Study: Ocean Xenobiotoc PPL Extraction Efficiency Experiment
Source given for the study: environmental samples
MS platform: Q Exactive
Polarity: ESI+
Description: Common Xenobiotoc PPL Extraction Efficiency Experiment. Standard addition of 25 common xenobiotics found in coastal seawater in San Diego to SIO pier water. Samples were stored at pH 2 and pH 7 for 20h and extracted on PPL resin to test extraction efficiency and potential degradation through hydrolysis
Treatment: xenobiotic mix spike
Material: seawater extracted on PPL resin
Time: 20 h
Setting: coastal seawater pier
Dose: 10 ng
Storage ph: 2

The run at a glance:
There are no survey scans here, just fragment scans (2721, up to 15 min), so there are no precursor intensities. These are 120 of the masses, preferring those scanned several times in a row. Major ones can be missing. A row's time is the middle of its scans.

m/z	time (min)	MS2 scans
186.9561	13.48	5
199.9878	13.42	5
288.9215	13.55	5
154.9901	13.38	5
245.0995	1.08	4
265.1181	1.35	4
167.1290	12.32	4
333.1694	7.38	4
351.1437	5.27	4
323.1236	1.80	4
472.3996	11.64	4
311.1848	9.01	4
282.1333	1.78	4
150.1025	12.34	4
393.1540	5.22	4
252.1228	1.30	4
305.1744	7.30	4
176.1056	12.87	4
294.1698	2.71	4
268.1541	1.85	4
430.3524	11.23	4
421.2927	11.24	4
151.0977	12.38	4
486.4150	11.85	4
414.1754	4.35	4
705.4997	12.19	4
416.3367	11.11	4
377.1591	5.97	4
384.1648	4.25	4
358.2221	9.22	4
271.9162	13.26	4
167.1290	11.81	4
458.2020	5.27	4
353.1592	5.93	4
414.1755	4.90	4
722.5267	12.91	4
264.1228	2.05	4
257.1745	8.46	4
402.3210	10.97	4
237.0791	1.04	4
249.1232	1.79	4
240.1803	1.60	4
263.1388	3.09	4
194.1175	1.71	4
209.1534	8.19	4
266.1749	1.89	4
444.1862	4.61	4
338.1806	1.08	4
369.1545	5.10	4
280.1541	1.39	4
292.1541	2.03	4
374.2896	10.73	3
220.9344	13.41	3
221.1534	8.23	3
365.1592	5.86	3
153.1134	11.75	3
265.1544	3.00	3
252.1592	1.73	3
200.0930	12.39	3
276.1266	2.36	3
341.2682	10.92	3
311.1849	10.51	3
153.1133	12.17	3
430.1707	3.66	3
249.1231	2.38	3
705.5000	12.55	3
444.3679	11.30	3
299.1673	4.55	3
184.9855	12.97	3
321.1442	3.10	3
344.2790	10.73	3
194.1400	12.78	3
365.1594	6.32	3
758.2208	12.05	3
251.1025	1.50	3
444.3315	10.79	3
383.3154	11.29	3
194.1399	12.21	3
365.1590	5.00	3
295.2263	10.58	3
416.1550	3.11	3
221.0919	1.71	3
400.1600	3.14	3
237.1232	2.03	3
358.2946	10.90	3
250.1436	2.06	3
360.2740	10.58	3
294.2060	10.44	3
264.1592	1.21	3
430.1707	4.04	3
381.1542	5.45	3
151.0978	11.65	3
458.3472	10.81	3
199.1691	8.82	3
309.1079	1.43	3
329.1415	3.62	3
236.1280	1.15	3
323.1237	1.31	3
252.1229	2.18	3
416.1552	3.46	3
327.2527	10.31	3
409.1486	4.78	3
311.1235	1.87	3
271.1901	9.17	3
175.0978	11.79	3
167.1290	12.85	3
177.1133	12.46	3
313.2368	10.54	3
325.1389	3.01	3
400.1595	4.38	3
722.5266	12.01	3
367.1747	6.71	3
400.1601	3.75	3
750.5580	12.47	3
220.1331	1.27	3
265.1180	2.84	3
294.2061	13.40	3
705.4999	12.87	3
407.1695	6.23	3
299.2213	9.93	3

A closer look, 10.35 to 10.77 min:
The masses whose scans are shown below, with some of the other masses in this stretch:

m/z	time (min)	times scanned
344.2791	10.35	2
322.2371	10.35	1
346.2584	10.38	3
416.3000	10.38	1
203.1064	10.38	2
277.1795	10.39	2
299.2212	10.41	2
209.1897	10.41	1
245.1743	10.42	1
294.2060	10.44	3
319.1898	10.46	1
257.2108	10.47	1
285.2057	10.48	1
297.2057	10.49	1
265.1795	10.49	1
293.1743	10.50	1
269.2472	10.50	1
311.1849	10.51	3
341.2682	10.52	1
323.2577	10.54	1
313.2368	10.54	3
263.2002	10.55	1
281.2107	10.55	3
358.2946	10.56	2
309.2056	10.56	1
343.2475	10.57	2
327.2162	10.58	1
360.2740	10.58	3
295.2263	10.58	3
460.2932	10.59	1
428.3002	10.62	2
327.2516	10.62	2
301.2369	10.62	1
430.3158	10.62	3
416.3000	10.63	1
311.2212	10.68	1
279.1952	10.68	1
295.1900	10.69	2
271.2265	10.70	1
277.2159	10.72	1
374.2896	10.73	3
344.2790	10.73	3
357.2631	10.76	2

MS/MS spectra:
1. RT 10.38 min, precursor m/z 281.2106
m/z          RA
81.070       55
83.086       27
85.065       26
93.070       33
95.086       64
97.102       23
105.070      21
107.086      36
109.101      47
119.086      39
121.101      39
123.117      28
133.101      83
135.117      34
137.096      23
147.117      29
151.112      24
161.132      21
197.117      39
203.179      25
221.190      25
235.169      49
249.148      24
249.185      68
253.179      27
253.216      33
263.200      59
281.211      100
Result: The ion is C17H29O3+. Estimated probability 1.00.
Fragment ions:
  81.070: C6H9+
  83.086: C6H11+
  85.065: C5H9O+
  93.070: C7H9+
  95.086: C7H11+
  97.102: C7H13+
  105.070: C8H9+
  107.086: C8H11+
  109.101: C8H13+
  119.086: C9H11+
  123.117: C9H15+
  135.117: C10H15+
  137.096: C9H13O+
  147.117: C11H15+
  151.112: C10H15O+
  161.132: C12H17+
  197.117: C11H17O3+ (loss of C6H12)
  203.179: C15H23+ (loss of C2H6O3)
  221.190: C15H25O+ (loss of C2H4O2)
  235.169: C15H23O2+ (loss of C2H6O)
  249.185: C16H25O2+ (loss of CH4O)
  253.179: C15H25O3+ (loss of C2H4)
  253.216: C16H29O2+ (loss of CO)
  263.200: C17H27O2+ (loss of H2O)
  281.211: C17H29O3+ (precursor)

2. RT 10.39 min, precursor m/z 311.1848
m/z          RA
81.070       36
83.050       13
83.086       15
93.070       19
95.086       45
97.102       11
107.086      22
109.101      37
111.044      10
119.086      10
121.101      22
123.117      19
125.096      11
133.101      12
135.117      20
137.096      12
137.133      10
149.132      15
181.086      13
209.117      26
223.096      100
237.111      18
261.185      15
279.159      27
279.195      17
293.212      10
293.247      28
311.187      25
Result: Tentative composition C17H27O5+. Estimated probability 0.81.
Fragment ions:
  81.070: C6H9+
  83.050: C5H7O+
  83.086: C6H11+
  93.070: C7H9+
  95.086: C7H11+
  97.102: C7H13+
  107.086: C8H11+
  109.101: C8H13+
  111.044: C6H7O2+
  119.086: C9H11+
  123.117: C9H15+
  125.096: C8H13O+
  135.117: C10H15+
  137.096: C9H13O+
  137.133: C10H17+
  149.132: C11H17+
  181.086: C10H13O3+
  209.117: C12H17O3+
  223.096: C12H15O4+ (loss of C5H12O)
  279.159: C16H23O4+ (loss of CH4O)
  311.187: C17H27O5+ (precursor)

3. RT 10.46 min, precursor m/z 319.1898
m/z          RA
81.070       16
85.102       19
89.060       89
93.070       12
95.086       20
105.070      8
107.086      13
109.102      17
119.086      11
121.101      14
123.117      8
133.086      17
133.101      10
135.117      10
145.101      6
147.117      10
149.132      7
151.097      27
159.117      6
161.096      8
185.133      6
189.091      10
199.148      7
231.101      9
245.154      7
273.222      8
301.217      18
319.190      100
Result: The ion is C19H27O4+. Estimated probability 1.00.
Fragment ions:
  81.070: C6H9+
  85.102: C6H13+
  93.070: C7H9+
  95.086: C7H11+
  105.070: C8H9+
  107.086: C8H11+
  109.102: C8H13+
  119.086: C9H11+
  123.117: C9H15+
  135.117: C10H15+
  145.101: C11H13+
  147.117: C11H15+
  149.132: C11H17+
  151.097: C6H15O4+
  159.117: C12H15+
  161.096: C11H13O+
  185.133: C14H17+
  189.091: C12H13O2+
  199.148: C15H19+
  231.101: C14H15O3+ (loss of C5H12O)
  245.154: C16H21O2+ (loss of C3H6O2)
  319.190: C19H27O4+ (precursor)

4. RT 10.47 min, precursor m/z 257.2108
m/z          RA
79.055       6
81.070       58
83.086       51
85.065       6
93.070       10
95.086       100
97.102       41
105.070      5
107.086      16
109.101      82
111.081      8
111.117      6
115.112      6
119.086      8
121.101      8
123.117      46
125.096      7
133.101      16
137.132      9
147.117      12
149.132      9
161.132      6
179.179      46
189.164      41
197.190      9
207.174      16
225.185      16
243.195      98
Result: Likely formula C15H28O3 ([M+H]+, ion C15H29O3+). Estimated probability 0.98.
Fragment ions:
  79.055: C6H7+
  81.070: C6H9+
  83.086: C6H11+
  85.065: C5H9O+
  93.070: C7H9+
  95.086: C7H11+
  97.102: C7H13+
  105.070: C8H9+
  107.086: C8H11+
  109.101: C8H13+
  111.081: C7H11O+
  111.117: C8H15+
  115.112: C7H15O+
  119.086: C9H11+
  123.117: C9H15+
  125.096: C8H13O+
  137.132: C10H17+
  161.132: C12H17+
  179.179: C13H23+ (loss of C2H6O3)
  189.164: C14H21+
  197.190: C13H25O+ (loss of C2H4O2)
  207.174: C14H23O+
  225.185: C14H25O2+ (loss of CH4O)
  243.195: C14H27O3+ (loss of CH2)
Possible structures for C15H28O3 [M+H]+ (probability):
  0.15 methyl 12-oxotetradecanoate, CCC(=O)CCCCCCCCCCC(=O)OC
  0.85 none of these

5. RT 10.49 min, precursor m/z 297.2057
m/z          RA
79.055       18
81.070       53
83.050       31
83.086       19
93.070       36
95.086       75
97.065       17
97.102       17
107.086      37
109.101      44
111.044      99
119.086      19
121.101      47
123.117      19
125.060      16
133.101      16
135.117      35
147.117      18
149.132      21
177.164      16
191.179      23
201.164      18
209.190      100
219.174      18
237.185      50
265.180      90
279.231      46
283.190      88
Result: The ion is C17H29O4+. Estimated probability 0.97.
Fragment ions:
  79.055: C6H7+
  81.070: C6H9+
  83.050: C5H7O+
  83.086: C6H11+
  93.070: C7H9+
  95.086: C7H11+
  97.065: C6H9O+
  97.102: C7H13+
  107.086: C8H11+
  109.101: C8H13+
  111.044: C6H7O2+
  119.086: C9H11+
  123.117: C9H15+
  125.060: C7H9O2+
  135.117: C10H15+
  147.117: C11H15+
  149.132: C11H17+
  177.164: C13H21+
  191.179: C14H23+
  201.164: C15H21+
  209.190: C14H25O+ (loss of C3H4O3)
  219.174: C15H23O+ (loss of C2H6O3)
  237.185: C15H25O2+ (loss of C2H4O2)
  265.180: C16H25O3+ (loss of CH4O)

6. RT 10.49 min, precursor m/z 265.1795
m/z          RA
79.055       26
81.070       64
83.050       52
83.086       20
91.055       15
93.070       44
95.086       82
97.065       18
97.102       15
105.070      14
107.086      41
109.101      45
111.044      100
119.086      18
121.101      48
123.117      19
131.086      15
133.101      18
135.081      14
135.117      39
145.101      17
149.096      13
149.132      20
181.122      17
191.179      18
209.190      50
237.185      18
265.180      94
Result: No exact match. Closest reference: b-Caryophyllene oxide, C=C1CCC2OC2(C)CCC2C1CC2(C)C ([M+H]+ 221.1900), shifted by +43.9898 (+CO2). (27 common, 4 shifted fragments) Likely C16H24O3, observed as [M+H]+. The link is tentative.
Fragment ions:
  79.055: C6H7+
  81.070: C6H9+
  83.050: C5H7O+
  83.086: C6H11+
  91.055: C7H7+
  93.070: C7H9+
  95.086: C7H11+
  97.065: C6H9O+
  97.102: C7H13+
  105.070: C8H9+
  107.086: C8H11+
  109.101: C8H13+
  111.044: C6H7O2+
  119.086: C9H11+
  123.117: C9H15+
  131.086: C10H11+
  135.117: C10H15+
  145.101: C11H13+
  149.132: C11H17+
  181.122: C11H17O2+ (loss of C5H8O)
  265.180: C16H25O3+ (precursor)

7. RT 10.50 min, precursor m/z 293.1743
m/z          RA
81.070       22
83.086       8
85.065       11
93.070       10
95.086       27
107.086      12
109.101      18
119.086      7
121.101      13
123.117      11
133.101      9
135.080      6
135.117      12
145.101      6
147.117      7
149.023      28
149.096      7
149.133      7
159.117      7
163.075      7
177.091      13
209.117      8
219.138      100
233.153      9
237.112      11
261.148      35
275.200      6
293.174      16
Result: The ion is C17H25O4+. Estimated probability 1.00.
Fragment ions:
  81.070: C6H9+
  83.086: C6H11+
  85.065: C5H9O+
  93.070: C7H9+
  95.086: C7H11+
  107.086: C8H11+
  109.101: C8H13+
  119.086: C9H11+
  123.117: C9H15+
  135.080: C9H11O+
  135.117: C10H15+
  145.101: C11H13+
  147.117: C11H15+
  149.023: C8H5O3+
  149.096: C10H13O+
  149.133: C11H17+
  159.117: C12H15+
  163.075: C10H11O2+
  177.091: C11H13O2+
  209.117: C12H17O3+ (loss of C5H8O)
  219.138: C14H19O2+ (loss of C3H6O2)
  233.153: C15H21O2+ (loss of C2H4O2)
  237.112: C13H17O4+ (loss of C4H8)
  261.148: C16H21O3+ (loss of CH4O)
  293.174: C17H25O4+ (precursor)

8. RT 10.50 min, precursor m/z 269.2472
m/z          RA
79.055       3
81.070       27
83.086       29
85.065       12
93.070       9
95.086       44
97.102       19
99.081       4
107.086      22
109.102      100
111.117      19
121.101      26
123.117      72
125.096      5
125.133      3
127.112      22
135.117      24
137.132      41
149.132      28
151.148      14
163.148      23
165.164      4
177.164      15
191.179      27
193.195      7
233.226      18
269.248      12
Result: Likely formula C17H32O2 ([M+H]+, ion C17H33O2+). Estimated probability 0.83.
Fragment ions:
  81.070: C6H9+
  83.086: C6H11+
  85.065: C5H9O+
  93.070: C7H9+
  95.086: C7H11+
  97.102: C7H13+
  99.081: C6H11O+
  107.086: C8H11+
  109.102: C8H13+
  111.117: C8H15+
  123.117: C9H15+
  125.096: C8H13O+
  127.112: C8H15O+
  135.117: C10H15+
  137.132: C10H17+
  151.148: C11H19+
  165.164: C12H21+
  191.179: C14H23+
  193.195: C14H25+ (loss of C3H8O2)
  233.226: C17H29+ (loss of 2 H2O)
  269.248: C17H33O2+ (precursor)

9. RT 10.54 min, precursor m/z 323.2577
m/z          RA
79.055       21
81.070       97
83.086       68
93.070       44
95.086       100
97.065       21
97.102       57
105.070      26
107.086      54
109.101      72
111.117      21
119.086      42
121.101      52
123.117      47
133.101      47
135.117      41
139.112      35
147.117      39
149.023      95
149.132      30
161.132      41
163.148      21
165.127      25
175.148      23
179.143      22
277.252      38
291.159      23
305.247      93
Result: The ion is C20H35O3+. Estimated probability 1.00.
Fragment ions:
  79.055: C6H7+
  81.070: C6H9+
  83.086: C6H11+
  93.070: C7H9+
  95.086: C7H11+
  97.065: C6H9O+
  97.102: C7H13+
  105.070: C8H9+
  107.086: C8H11+
  109.101: C8H13+
  111.117: C8H15+
  119.086: C9H11+
  123.117: C9H15+
  135.117: C10H15+
  139.112: C9H15O+
  147.117: C11H15+
  149.132: C11H17+
  161.132: C12H17+
  163.148: C12H19+
  165.127: C11H17O+
  175.148: C13H19+
  179.143: C12H19O+
  277.252: C19H33O+ (loss of CH2O2)

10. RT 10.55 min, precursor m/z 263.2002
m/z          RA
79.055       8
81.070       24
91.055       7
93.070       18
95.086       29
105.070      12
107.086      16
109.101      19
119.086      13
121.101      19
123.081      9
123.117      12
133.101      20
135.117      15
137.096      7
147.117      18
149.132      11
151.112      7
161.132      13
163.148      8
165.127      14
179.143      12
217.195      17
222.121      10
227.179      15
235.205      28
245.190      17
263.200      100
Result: The ion is C17H27O2+. Estimated probability 1.00.
Fragment ions:
  79.055: C6H7+
  81.070: C6H9+
  91.055: C7H7+
  93.070: C7H9+
  95.086: C7H11+
  105.070: C8H9+
  107.086: C8H11+
  109.101: C8H13+
  119.086: C9H11+
  123.081: C8H11O+
  123.117: C9H15+
  135.117: C10H15+
  137.096: C9H13O+
  147.117: C11H15+
  149.132: C11H17+
  151.112: C10H15O+
  161.132: C12H17+
  163.148: C12H19+
  165.127: C11H17O+ (loss of C6H10O)
  179.143: C12H19O+ (loss of C5H8O)
  217.195: C16H25+ (loss of CH2O2)
  227.179: C17H23+ (loss of 2 H2O)
  235.205: C16H27O+ (loss of CO)
  245.190: C17H25O+ (loss of H2O)
  263.200: C17H27O2+ (precursor)

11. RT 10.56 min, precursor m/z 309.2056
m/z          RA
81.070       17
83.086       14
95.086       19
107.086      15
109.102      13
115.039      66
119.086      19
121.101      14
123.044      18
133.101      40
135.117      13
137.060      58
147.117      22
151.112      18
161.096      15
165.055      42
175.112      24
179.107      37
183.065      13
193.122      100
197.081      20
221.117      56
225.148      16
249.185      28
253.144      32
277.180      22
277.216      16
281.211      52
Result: The ion is C18H29O4+. Estimated probability 1.00.
Fragment ions:
  81.070: C6H9+
  83.086: C6H11+
  95.086: C7H11+
  107.086: C8H11+
  109.102: C8H13+
  115.039: C5H7O3+
  119.086: C9H11+
  123.044: C7H7O2+
  135.117: C10H15+
  137.060: C8H9O2+
  147.117: C11H15+
  151.112: C10H15O+
  161.096: C11H13O+
  165.055: C9H9O3+
  175.112: C12H15O+
  179.107: C11H15O2+
  183.065: C9H11O4+
  193.122: C12H17O2+
  197.081: C10H13O4+
  221.117: C13H17O3+ (loss of C5H12O)
  225.148: C13H21O3+ (loss of C5H8O)
  249.185: C16H25O2+ (loss of C2H4O2)
  253.144: C14H21O4+ (loss of C4H8)
  277.180: C17H25O3+ (loss of CH4O)
  281.211: C17H29O3+ (loss of CO)

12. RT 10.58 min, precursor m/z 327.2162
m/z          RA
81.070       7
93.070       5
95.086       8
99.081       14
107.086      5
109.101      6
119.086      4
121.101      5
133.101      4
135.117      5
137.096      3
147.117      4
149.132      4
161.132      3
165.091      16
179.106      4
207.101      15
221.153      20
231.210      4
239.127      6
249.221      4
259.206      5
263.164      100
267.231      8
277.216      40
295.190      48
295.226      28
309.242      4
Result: Likely formula C18H30O5 ([M+H]+, ion C18H31O5+). Estimated probability 0.90.
Fragment ions:
  81.070: C6H9+
  93.070: C7H9+
  95.086: C7H11+
  99.081: C6H11O+
  107.086: C8H11+
  109.101: C8H13+
  135.117: C10H15+
  149.132: C11H17+
  165.091: C10H13O2+
  179.106: C11H15O2+
  221.153: C14H21O2+
  231.210: C17H27+ (loss of CH4O5)
  239.127: C13H19O4+ (loss of C5H12O)
  263.164: C16H23O3+

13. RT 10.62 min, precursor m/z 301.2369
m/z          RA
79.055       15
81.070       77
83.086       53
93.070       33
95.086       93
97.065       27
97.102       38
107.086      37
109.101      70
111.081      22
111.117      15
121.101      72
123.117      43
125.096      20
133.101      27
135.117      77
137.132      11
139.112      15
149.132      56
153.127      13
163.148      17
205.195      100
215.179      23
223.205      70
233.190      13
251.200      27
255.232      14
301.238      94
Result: Likely formula C17H32O4 ([M+H]+, ion C17H33O4+). Estimated probability 0.92.
Fragment ions:
  79.055: C6H7+
  81.070: C6H9+
  83.086: C6H11+
  93.070: C7H9+
  95.086: C7H11+
  97.065: C6H9O+
  97.102: C7H13+
  107.086: C8H11+
  109.101: C8H13+
  111.081: C7H11O+
  111.117: C8H15+
  123.117: C9H15+
  125.096: C8H13O+
  135.117: C10H15+
  137.132: C10H17+
  139.112: C9H15O+
  149.132: C11H17+
  153.127: C10H17O+
  163.148: C12H19+
  205.195: C15H25+
  215.179: C16H23+
  223.205: C15H27O+ (loss of C2H6O3)
  233.190: C16H25O+
  251.200: C16H27O2+
  255.232: C16H31O2+ (loss of CH2O2)
  301.238: C17H33O4+ (precursor)

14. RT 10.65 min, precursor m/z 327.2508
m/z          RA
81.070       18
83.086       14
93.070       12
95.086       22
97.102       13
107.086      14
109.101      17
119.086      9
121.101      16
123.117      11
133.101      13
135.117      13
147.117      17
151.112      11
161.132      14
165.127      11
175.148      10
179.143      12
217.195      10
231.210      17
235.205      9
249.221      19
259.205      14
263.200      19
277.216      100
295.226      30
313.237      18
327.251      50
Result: Tentative composition C17H36NaO4+. This ion alone may not settle the call. Estimated probability 0.50.
Fragment ions:
  81.070: C6H9+
  83.086: C6H11+
  93.070: C7H9+
  95.086: C7H11+
  97.102: C7H13+
  107.086: C8H11+
  109.101: C8H13+
  119.086: C9H11+
  123.117: C9H15+
  135.117: C10H15+
  147.117: C11H15+
  151.112: C10H15O+
  161.132: C12H17+
  165.127: C11H17O+
  175.148: C13H19+
  179.143: C12H19O+
  217.195: C16H25+
  231.210: C17H27+
  235.205: C16H27O+
  249.221: C17H29O+
  295.226: C16H32NaO3+ (loss of CH4O)
  327.251: C17H36NaO4+ (precursor)

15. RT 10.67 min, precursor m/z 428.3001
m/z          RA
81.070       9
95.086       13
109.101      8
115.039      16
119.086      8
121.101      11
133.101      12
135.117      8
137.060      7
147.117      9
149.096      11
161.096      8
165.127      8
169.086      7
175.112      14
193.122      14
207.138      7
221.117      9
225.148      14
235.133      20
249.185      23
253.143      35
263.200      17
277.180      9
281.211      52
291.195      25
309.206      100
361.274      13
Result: Likely formula C23H38O6 ([M+NH4]+, ion C23H42NO6+). Estimated probability 0.86.
Fragment ions:
  81.070: C6H9+
  95.086: C7H11+
  109.101: C8H13+
  115.039: C5H7O3+
  119.086: C9H11+
  135.117: C10H15+
  137.060: C8H9O2+
  147.117: C11H15+
  149.096: C10H13O+
  161.096: C11H13O+
  165.127: C11H17O+
  169.086: C9H13O3+
  175.112: C12H15O+
  193.122: C12H17O2+
  207.138: C13H19O2+
  225.148: C13H21O3+
  235.133: C14H19O3+
  249.185: C16H25O2+
  253.143: C14H21O4+
  263.200: C17H27O2+
  281.211: C17H29O3+

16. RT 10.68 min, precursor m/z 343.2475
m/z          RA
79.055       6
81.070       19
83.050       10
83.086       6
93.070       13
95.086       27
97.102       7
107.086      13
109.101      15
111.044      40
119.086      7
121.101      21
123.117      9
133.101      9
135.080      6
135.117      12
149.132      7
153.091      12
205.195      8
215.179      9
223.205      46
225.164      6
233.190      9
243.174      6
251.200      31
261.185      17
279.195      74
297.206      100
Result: Likely formula C19H34O5 ([M+H]+, ion C19H35O5+). Estimated probability 0.96. Class: Fatty Acyls.
Fragment ions:
  79.055: C6H7+
  81.070: C6H9+
  83.050: C5H7O+
  83.086: C6H11+
  93.070: C7H9+
  95.086: C7H11+
  97.102: C7H13+
  107.086: C8H11+
  109.101: C8H13+
  111.044: C6H7O2+
  119.086: C9H11+
  123.117: C9H15+
  135.080: C9H11O+
  135.117: C10H15+
  149.132: C11H17+
  153.091: C9H13O2+
  205.195: C15H25+
  215.179: C16H23+
  223.205: C15H27O+
  225.164: C17H21+
  233.190: C16H25O+
  243.174: C17H23O+
  251.200: C16H27O2+ (loss of C3H8O3)
  261.185: C17H25O2+
  279.195: C17H27O3+
  297.206: C17H29O4+ (loss of C2H6O)

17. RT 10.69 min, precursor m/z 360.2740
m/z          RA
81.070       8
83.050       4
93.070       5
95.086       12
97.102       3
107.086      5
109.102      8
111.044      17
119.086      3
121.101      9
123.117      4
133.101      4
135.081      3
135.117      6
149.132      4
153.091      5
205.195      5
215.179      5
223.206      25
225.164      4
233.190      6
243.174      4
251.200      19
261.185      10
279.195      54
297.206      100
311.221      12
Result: Comes out with scan 16, and the two masses fit one molecule, C19H34O5, as [M+H]+ there and [M+NH4]+ here. That would make the ion C19H38NO5+.
Fragment ions:
  81.070: C6H9+
  93.070: C7H9+
  95.086: C7H11+
  107.086: C8H11+
  109.102: C8H13+
  111.044: C6H7O2+
  135.117: C10H15+
  153.091: C9H13O2+
  215.179: C16H23+
  223.206: C15H27O+
  233.190: C16H25O+
  251.200: C16H27O2+
  261.185: C17H25O2+
  279.195: C17H27O3+
  297.206: C17H29O4+

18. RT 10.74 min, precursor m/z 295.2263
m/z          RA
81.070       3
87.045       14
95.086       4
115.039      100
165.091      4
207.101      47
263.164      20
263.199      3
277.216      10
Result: The ion is C18H31O3+. Estimated probability 1.00.
Fragment ions:
  87.045: C4H7O2+
  115.039: C5H7O3+
  277.216: C18H29O2+ (loss of H2O)

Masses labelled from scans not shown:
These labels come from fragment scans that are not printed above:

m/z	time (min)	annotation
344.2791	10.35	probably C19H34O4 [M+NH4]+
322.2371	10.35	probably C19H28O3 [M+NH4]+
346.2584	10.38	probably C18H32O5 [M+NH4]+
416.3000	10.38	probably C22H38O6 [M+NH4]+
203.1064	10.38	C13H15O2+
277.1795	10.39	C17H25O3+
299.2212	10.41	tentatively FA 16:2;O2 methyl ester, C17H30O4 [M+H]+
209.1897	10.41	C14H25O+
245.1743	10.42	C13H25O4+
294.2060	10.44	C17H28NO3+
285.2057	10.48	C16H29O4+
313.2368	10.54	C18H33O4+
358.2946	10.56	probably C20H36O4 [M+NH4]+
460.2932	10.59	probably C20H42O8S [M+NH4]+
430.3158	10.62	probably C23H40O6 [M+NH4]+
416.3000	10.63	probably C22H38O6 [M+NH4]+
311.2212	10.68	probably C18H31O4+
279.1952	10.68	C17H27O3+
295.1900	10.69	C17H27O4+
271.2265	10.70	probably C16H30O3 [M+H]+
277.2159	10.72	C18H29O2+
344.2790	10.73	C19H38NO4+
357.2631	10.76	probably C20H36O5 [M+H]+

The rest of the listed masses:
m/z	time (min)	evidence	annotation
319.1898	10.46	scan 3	C19H27O4+
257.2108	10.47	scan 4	probably C15H28O3 [M+H]+
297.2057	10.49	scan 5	C17H29O4+
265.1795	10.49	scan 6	probably C16H24O3 [M+H]+
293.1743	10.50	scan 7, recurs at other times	C17H25O4+ (perhaps background, or a peak's tail)
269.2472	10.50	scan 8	probably C17H32O2 [M+H]+
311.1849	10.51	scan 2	tentatively C17H27O5+
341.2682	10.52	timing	probably [M+H]+ of the molecule that gives 358.2946 (C20H36O4)
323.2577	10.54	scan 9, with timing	probably [M+H-H2O]+ of the molecule that gives 358.2946 (C20H36O4)
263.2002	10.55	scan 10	C17H27O2+
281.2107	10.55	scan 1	C17H29O3+
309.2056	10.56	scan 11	C18H29O4+
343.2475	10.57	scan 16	probably C19H34O5 [M+H]+
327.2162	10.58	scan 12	probably C18H30O5 [M+H]+
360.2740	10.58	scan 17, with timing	probably [M+NH4]+ of the molecule that gives 343.2475 (C19H34O5)
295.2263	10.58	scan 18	C18H31O3+
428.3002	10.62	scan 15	probably C23H38O6 [M+NH4]+
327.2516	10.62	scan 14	tentatively C17H36NaO4+
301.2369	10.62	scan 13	probably C17H32O4 [M+H]+
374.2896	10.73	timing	probably [M+NH4]+ of the molecule that gives 357.2631 (C20H36O5)

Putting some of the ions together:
- At 10.56 min, 3 masses probably come from one molecule, C20H36O4: 358.2946 [M+NH4]+, 341.2682 [M+H]+ and 323.2577 [M+H-H2O]+.
- At 10.57 min, 2 masses probably come from one molecule, C19H34O5: 343.2475 [M+H]+ and 360.2740 [M+NH4]+.
- At 10.76 min, 2 masses probably come from one molecule, C20H36O5: 357.2631 [M+H]+ and 374.2896 [M+NH4]+.